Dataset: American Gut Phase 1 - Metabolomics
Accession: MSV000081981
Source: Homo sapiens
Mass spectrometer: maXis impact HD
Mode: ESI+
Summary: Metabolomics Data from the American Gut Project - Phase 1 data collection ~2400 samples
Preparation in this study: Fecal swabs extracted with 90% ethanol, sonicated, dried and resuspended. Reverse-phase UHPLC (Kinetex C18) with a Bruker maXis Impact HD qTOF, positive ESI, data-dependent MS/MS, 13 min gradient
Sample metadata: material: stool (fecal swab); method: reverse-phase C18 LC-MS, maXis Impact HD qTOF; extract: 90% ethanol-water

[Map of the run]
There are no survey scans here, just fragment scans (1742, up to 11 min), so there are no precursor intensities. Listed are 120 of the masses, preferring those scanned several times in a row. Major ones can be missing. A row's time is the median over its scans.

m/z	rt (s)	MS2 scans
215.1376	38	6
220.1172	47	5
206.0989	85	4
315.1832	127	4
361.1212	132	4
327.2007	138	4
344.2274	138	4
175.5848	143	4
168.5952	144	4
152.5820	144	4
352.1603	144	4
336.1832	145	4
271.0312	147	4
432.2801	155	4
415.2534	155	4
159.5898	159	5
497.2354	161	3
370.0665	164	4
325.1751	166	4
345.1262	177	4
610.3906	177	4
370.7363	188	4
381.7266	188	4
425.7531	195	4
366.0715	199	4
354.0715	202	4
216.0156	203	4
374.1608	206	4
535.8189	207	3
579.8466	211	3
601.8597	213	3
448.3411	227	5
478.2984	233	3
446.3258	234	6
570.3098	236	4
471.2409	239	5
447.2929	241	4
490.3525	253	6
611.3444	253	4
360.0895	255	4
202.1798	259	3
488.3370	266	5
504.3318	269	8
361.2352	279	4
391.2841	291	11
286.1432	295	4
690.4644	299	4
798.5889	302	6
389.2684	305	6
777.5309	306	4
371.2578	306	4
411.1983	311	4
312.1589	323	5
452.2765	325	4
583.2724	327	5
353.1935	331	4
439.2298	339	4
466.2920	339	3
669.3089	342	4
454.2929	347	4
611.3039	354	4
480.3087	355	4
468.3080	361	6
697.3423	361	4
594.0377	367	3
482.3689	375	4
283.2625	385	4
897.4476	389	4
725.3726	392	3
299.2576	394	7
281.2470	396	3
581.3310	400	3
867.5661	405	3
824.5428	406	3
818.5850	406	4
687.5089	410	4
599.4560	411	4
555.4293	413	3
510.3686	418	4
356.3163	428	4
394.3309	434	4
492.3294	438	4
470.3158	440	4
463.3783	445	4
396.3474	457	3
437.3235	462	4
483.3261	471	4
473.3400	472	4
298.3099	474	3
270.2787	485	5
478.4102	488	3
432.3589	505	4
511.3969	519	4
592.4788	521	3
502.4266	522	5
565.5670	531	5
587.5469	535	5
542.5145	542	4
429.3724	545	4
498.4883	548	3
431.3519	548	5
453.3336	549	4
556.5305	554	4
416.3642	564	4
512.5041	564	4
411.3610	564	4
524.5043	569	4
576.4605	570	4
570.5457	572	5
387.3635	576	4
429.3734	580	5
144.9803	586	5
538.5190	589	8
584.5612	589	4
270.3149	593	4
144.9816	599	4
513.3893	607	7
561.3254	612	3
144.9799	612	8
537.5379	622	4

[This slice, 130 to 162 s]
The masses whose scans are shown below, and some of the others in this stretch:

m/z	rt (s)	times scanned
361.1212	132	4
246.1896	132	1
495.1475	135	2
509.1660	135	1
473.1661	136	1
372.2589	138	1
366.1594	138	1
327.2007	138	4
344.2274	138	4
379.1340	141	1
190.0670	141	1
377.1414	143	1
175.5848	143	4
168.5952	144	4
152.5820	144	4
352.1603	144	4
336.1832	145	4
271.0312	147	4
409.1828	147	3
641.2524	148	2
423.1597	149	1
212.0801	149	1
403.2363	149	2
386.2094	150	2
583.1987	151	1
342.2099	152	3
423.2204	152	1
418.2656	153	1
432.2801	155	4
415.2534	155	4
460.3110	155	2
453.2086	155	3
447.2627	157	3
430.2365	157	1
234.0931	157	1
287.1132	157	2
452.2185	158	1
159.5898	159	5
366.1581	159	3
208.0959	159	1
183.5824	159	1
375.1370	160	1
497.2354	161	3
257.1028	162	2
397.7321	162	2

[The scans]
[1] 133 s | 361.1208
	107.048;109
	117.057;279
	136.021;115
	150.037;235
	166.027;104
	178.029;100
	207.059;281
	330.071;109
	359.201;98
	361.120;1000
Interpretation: Formula: undetermined. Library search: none.

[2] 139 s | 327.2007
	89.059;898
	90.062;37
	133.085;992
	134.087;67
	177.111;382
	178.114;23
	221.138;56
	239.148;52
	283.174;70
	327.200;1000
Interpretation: The ion is C14H31O8+.
Assigned peaks: 89.059 = C4H9O2+ | 133.085 = C6H13O3+ loss of C8H18O5 | 177.111 = C8H17O4+ loss of C6H14O4 | 239.148 = C10H23O6+ loss of C4H8O2 | 283.174 = C12H27O7+ loss of C2H4O | 327.200 = C14H31O8+ precursor

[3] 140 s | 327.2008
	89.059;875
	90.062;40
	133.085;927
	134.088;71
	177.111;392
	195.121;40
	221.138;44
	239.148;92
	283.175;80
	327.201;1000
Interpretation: The ion is C14H31O8+.
Assigned peaks: 89.059 = C4H9O2+ | 133.085 = C6H13O3+ loss of C8H18O5 | 177.111 = C8H17O4+ loss of C6H14O4 | 195.121 = C8H19O5+ loss of C6H12O3 | 221.138 = C10H21O5+ loss of C4H10O3 | 239.148 = C10H23O6+ loss of C4H8O2 | 327.201 = C14H31O8+ precursor

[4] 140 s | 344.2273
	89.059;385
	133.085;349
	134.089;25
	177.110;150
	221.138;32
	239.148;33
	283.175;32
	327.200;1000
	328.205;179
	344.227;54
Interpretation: heptaethylene glycol, OCCOCCOCCOCCOCCOCCOCCO; C14H30O8, [M+NH4]+. No standard was run. Class: Organooxygen compounds.
Candidates for C14H30O8 [M+NH4]+, with the chance of each: heptaethylene glycol, OCCOCCOCCOCCOCCOCCOCCO, p=0.97 | something else, p=0.03
Assigned peaks: 89.059 = C4H9O2+ | 133.085 = C6H13O3+ | 177.110 = C8H17O4+ | 327.200 = C14H31O8+ loss of NH3 | 344.227 = C14H34NO8+ precursor

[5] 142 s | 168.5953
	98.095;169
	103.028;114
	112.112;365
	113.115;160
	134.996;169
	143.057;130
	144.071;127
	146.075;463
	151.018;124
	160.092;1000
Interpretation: Formula: undetermined. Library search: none.

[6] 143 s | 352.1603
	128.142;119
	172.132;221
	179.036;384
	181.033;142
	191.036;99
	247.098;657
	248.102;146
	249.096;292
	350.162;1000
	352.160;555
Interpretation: Fragments with one fitting formula: 172.132 C9H18NO2+, 128.142 C8H18N+. Formula: undetermined. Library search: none.

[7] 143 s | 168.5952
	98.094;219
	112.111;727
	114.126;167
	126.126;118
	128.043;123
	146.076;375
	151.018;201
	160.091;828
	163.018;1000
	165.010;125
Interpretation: Formula: undetermined. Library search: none.

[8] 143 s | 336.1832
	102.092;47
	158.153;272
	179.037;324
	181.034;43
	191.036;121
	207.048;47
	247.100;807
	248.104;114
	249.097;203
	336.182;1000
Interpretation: The ion is C18H27ClN3O+. A better scan would help confirm this.

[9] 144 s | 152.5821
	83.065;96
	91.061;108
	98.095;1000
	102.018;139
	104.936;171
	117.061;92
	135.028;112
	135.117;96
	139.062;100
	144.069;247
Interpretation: Formula: undetermined. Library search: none.

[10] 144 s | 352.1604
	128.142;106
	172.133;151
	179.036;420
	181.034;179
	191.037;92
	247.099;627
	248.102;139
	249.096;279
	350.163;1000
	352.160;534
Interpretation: Fragments with one fitting formula: 172.133 C9H18NO2+, 128.142 C8H18N+. Formula: undetermined. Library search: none.

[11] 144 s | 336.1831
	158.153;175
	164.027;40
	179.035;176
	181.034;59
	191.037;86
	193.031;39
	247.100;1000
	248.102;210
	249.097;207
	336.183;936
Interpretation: The ion is C18H27ClN3O+. A better scan would help confirm this.

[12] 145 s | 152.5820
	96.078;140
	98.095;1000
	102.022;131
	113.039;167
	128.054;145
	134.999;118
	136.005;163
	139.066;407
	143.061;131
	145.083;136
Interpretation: Formula: undetermined. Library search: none.

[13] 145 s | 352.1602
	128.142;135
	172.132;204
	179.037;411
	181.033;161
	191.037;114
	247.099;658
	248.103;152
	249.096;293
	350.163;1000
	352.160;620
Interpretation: Fragments with one fitting formula: 172.132 C9H18NO2+, 128.142 C8H18N+. Formula: undetermined. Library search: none.

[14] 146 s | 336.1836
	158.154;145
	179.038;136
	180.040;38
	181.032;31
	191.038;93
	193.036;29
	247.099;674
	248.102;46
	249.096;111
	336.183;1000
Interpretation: The ion is C18H27ClN3O+. A better scan would help confirm this.

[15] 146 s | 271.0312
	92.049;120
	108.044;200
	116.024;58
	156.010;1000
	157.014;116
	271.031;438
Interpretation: Putatively sulfamethizole (C9H10N4O2S2, [M+H]+): Cc1nnc(NS(=O)(=O)c2ccc(N)cc2)s1.
Assigned peaks: 92.049 = C6H6N+ loss of C3H5N3O2S2 | 108.044 = C6H6NO+ loss of C3H5N3OS2 | 156.010 = C6H6NO2S+ loss of C3H5N3S | 271.031 = C9H11N4O2S2+ precursor

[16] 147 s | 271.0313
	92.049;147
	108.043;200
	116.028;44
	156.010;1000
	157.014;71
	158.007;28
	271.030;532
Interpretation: [M+H]+, C9H10N4O2S2, Cc1nnc(NS(=O)(=O)c2ccc(N)cc2)s1, sulfamethizole [level 2].
Assigned peaks: 92.049 = C6H6N+ loss of C3H5N3O2S2 | 108.043 = C6H6NO+ loss of C3H5N3OS2 | 116.028 = C3H6N3S+ loss of C6H5NO2S | 156.010 = C6H6NO2S+ loss of C3H5N3S | 271.030 = C9H11N4O2S2+ precursor

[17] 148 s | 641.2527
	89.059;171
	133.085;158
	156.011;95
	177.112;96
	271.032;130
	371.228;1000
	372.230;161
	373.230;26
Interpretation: Fragments with one fitting formula: 133.085 C6H13O3+, 89.059 C4H9O2+. Often a marker: 133.085 (polyethylene glycol unit), 89.059 (polyethylene glycol unit); isomers are possible. Formula: undetermined. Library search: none.

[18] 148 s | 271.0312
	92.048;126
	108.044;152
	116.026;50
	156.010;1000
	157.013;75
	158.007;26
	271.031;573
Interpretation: Putatively sulfamethizole (C9H10N4O2S2, [M+H]+): Cc1nnc(NS(=O)(=O)c2ccc(N)cc2)s1.
Assigned peaks: 92.048 = C6H6N+ loss of C3H5N3O2S2 | 108.044 = C6H6NO+ loss of C3H5N3OS2 | 116.026 = C3H6N3S+ loss of C6H5NO2S | 156.010 = C6H6NO2S+ loss of C3H5N3S | 271.031 = C9H11N4O2S2+ precursor

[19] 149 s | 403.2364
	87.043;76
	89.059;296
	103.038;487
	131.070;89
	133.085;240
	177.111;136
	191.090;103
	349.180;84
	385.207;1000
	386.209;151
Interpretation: Probably not a sample metabolite as such: magnesium adduct ion, MgC14H36N4O6Na+.

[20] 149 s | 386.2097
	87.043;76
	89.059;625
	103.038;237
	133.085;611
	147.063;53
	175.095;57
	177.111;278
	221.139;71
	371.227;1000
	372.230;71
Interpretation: Probably not a sample metabolite as such: magnesium adduct ion, MgC13H34N2O9+.

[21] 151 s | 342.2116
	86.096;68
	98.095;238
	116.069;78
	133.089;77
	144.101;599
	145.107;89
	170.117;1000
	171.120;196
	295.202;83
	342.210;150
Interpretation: Fragments with one fitting formula: 116.069 C5H10NO2+, 98.095 C6H12N+, 86.096 C5H12N+. Ranked ion formulas (unconfirmed): C14H32NO8+, score 0.52. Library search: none.

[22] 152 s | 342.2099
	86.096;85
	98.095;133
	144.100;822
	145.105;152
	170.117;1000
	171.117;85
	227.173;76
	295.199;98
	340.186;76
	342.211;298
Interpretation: Fragments with one fitting formula: 170.117 C9H16NO2+, 86.096 C5H12N+. Formula: undetermined. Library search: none.

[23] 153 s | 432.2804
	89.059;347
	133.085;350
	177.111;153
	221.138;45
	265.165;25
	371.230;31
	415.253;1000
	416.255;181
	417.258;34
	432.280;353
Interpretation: The ion is C18H42NO10+.

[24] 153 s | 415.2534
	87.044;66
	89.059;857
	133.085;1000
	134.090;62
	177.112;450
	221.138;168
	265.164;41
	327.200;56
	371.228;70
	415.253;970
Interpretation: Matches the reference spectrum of Nonaethylene glycol. Formula C18H38O10, ion [M+H]+, structure OCCOCCOCCOCCOCCOCCOCCOCCOCCO.
Assigned peaks: 87.044 = C4H7O2+ | 89.059 = C4H9O2+ | 133.085 = C6H13O3+ | 177.112 = C8H17O4+ | 221.138 = C10H21O5+ loss of C8H18O5 | 265.164 = C12H25O6+ loss of C6H14O4 | 327.200 = C14H31O8+ loss of C4H8O2 | 415.253 = C18H39O10+ precursor

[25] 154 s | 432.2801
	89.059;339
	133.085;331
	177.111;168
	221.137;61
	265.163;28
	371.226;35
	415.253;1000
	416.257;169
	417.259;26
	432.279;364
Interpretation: Elutes with scan 24, and the two masses fit one molecule, C18H38O10, as [M+H]+ there and [M+NH4]+ here. [M+NH4]+ of C18H38O10, probably Nonaethylene glycol, OCCOCCOCCOCCOCCOCCOCCOCCOCCO.
Candidates for C18H38O10 [M+NH4]+, with the chance of each: Nonaethylene glycol, OCCOCCOCCOCCOCCOCCOCCOCCOCCO, p=0.87 | something else, p=0.13
Assigned peaks: 89.059 = C4H9O2+ | 133.085 = C6H13O3+ | 177.111 = C8H17O4+ | 221.137 = C10H21O5+ | 415.253 = C18H39O10+ loss of NH3 | 432.279 = C18H42NO10+ precursor

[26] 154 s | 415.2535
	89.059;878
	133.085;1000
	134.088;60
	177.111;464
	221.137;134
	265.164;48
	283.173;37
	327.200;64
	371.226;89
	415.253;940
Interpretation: C18H38O10, seen as [M+H]+. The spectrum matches Nonaethylene glycol, OCCOCCOCCOCCOCCOCCOCCOCCOCCO (MSI level 2).
Assigned peaks: 89.059 = C4H9O2+ | 133.085 = C6H13O3+ | 177.111 = C8H17O4+ | 221.137 = C10H21O5+ loss of C8H18O5 | 265.164 = C12H25O6+ loss of C6H14O4 | 283.173 = C12H27O7+ loss of C6H12O3 | 327.200 = C14H31O8+ loss of C4H8O2 | 371.226 = C16H35O9+ loss of C2H4O | 415.253 = C18H39O10+ precursor

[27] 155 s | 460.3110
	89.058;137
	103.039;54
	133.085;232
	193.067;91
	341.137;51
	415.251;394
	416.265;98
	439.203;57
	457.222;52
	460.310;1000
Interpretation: Losses from the precursor: C2H7N to 415.251. Formula: undetermined. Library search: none.

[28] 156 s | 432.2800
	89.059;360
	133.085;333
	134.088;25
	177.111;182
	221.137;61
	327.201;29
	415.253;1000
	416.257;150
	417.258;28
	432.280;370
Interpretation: Appears at about the same time as scan 24, and together they fit one molecule, C18H38O10, as [M+H]+ there and [M+NH4]+ here. So this ion is probably C18H42NO10+.

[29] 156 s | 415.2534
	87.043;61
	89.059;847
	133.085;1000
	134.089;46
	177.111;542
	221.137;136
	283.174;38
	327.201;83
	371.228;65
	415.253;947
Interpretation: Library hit: Nonaethylene glycol; C18H38O10; [M+H]+; OCCOCCOCCOCCOCCOCCOCCOCCOCCO.
Assigned peaks: 87.043 = C4H7O2+ | 89.059 = C4H9O2+ | 133.085 = C6H13O3+ | 177.111 = C8H17O4+ | 221.137 = C10H21O5+ loss of C8H18O5 | 283.174 = C12H27O7+ loss of C6H12O3 | 415.253 = C18H39O10+ precursor

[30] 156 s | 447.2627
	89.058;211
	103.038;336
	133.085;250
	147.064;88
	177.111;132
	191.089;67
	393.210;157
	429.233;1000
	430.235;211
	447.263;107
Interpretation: Fragments with one fitting formula: 133.085 C6H13O3+, 103.038 C4H7O3+. Often a marker: 133.085 (polyethylene glycol unit); isomers are possible. Formula: undetermined. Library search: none.

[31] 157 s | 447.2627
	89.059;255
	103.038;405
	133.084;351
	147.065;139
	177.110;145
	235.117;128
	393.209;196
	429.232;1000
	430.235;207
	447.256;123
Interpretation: Fragments with one fitting formula: 103.038 C4H7O3+, 89.059 C4H9O2+. Often a marker: 89.059 (polyethylene glycol unit); isomers are possible. Formula: undetermined. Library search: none.

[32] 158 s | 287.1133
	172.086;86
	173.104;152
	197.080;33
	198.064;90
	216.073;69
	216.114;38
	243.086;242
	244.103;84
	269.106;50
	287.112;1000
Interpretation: Tentative composition C14H15N4O3+. A better scan would help confirm this.

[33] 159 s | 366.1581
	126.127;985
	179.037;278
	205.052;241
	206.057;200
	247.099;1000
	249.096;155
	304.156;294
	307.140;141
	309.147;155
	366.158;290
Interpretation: Tentative composition C18H25ClN3O3+.
Candidates for C18H24ClN3O3 [M+H]+, with the chance of each: CC[N+]([O-])(CCCC(C)Nc1ccnc2cc(Cl)ccc12)CC(=O)O (in silico), p=0.11 | CC(CCCN(CCO)CC(=O)O)Nc1ccnc2cc(Cl)ccc12 (in silico), p=0.03 | something else, p=0.86
Assigned peaks: 126.127 = C8H16N+ | 205.052 = C11H10ClN2+ loss of C7H15NO3 | 206.057 = C8H13ClNO3+ loss of C10H12N2 | 247.099 = C14H16ClN2+ loss of C4H9NO3 | 304.156 = C17H23ClN3+ loss of CH2O3 | 309.147 = C17H24ClNO2+• | 366.158 = C18H25ClN3O3+ precursor

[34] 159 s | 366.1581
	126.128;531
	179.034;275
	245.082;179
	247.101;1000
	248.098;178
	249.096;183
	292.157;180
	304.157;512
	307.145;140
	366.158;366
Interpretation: Losses from the precursor: C2H2O3 to 292.157. Fragments with one fitting formula: 126.128 C8H16N+. Ranked ion formulas (unconfirmed): C15H28NO7S+, score 0.16. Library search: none.

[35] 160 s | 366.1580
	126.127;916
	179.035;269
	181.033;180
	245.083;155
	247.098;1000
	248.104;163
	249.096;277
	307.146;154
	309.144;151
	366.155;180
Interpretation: Tentative composition C18H25ClN3O3+.
Candidates for C18H24ClN3O3 [M+H]+, with the chance of each: CC[N+]([O-])(CCCC(C)Nc1ccnc2cc(Cl)ccc12)CC(=O)O (in silico), p=0.11 | CC(CCCN(CCO)CC(=O)O)Nc1ccnc2cc(Cl)ccc12 (in silico), p=0.03 | something else, p=0.86
Assigned peaks: 126.127 = C8H16N+ | 179.035 = C9H8ClN2+ loss of C9H17NO3 | 245.083 = C14H14ClN2+ loss of C4H11NO3 | 247.098 = C14H16ClN2+ loss of C4H9NO3 | 366.155 = C18H25ClN3O3+ precursor

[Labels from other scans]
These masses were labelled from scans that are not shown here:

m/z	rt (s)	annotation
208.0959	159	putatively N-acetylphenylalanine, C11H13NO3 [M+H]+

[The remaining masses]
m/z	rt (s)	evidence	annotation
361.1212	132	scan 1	not assigned
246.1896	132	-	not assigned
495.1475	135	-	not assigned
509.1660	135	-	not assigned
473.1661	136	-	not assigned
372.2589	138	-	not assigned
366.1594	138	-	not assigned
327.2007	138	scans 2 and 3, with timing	probably [M+H]+ of the molecule that gives 344.2274 (heptaethylene glycol), usually a lab contaminant
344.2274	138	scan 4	heptaethylene glycol, C14H30O8 [M+NH4]+, usually a lab contaminant
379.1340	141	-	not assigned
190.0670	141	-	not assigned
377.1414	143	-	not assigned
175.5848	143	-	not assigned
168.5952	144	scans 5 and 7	not assigned
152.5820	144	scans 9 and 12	not assigned
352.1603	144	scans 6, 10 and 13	not assigned
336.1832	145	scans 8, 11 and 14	probably C18H27ClN3O+
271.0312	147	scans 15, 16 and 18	putatively sulfamethizole, C9H10N4O2S2 [M+H]+, often an added standard
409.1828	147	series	probably an ethoxylated polymer, one of a series with steps of C2H4O
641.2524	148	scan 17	not assigned
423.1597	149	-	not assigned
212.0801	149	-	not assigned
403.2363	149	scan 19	probably a magnesium adduct ion
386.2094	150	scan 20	probably a magnesium adduct ion
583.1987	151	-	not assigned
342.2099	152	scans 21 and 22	not assigned
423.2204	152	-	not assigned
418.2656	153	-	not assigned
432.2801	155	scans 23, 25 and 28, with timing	probably [M+NH4]+ of the molecule that gives 415.2534 (putatively Nonaethylene glycol), usually a lab contaminant
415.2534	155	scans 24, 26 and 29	putatively Nonaethylene glycol, C18H38O10 [M+H]+, usually a lab contaminant
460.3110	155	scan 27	not assigned
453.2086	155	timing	probably [M+K]+ of the molecule that gives 415.2534 (putatively Nonaethylene glycol), usually a lab contaminant
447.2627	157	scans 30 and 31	not assigned
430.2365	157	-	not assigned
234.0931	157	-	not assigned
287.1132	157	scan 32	tentatively C14H15N4O3+
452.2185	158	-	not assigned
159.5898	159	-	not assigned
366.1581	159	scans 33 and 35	tentatively C18H25ClN3O3+
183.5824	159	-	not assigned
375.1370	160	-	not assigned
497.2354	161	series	probably an ethoxylated polymer, one of a series with steps of C2H4O
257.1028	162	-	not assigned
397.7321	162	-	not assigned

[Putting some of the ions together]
- At 138 s, 2 masses probably come from one molecule, heptaethylene glycol (C14H30O8), usually a lab contaminant: 344.2274 [M+NH4]+ and 327.2007 [M+H]+.
- At 155 s, 3 masses probably come from one molecule, putatively Nonaethylene glycol (C18H38O10), usually a lab contaminant: 415.2534 [M+H]+, 432.2801 [M+NH4]+ and 453.2086 [M+K]+.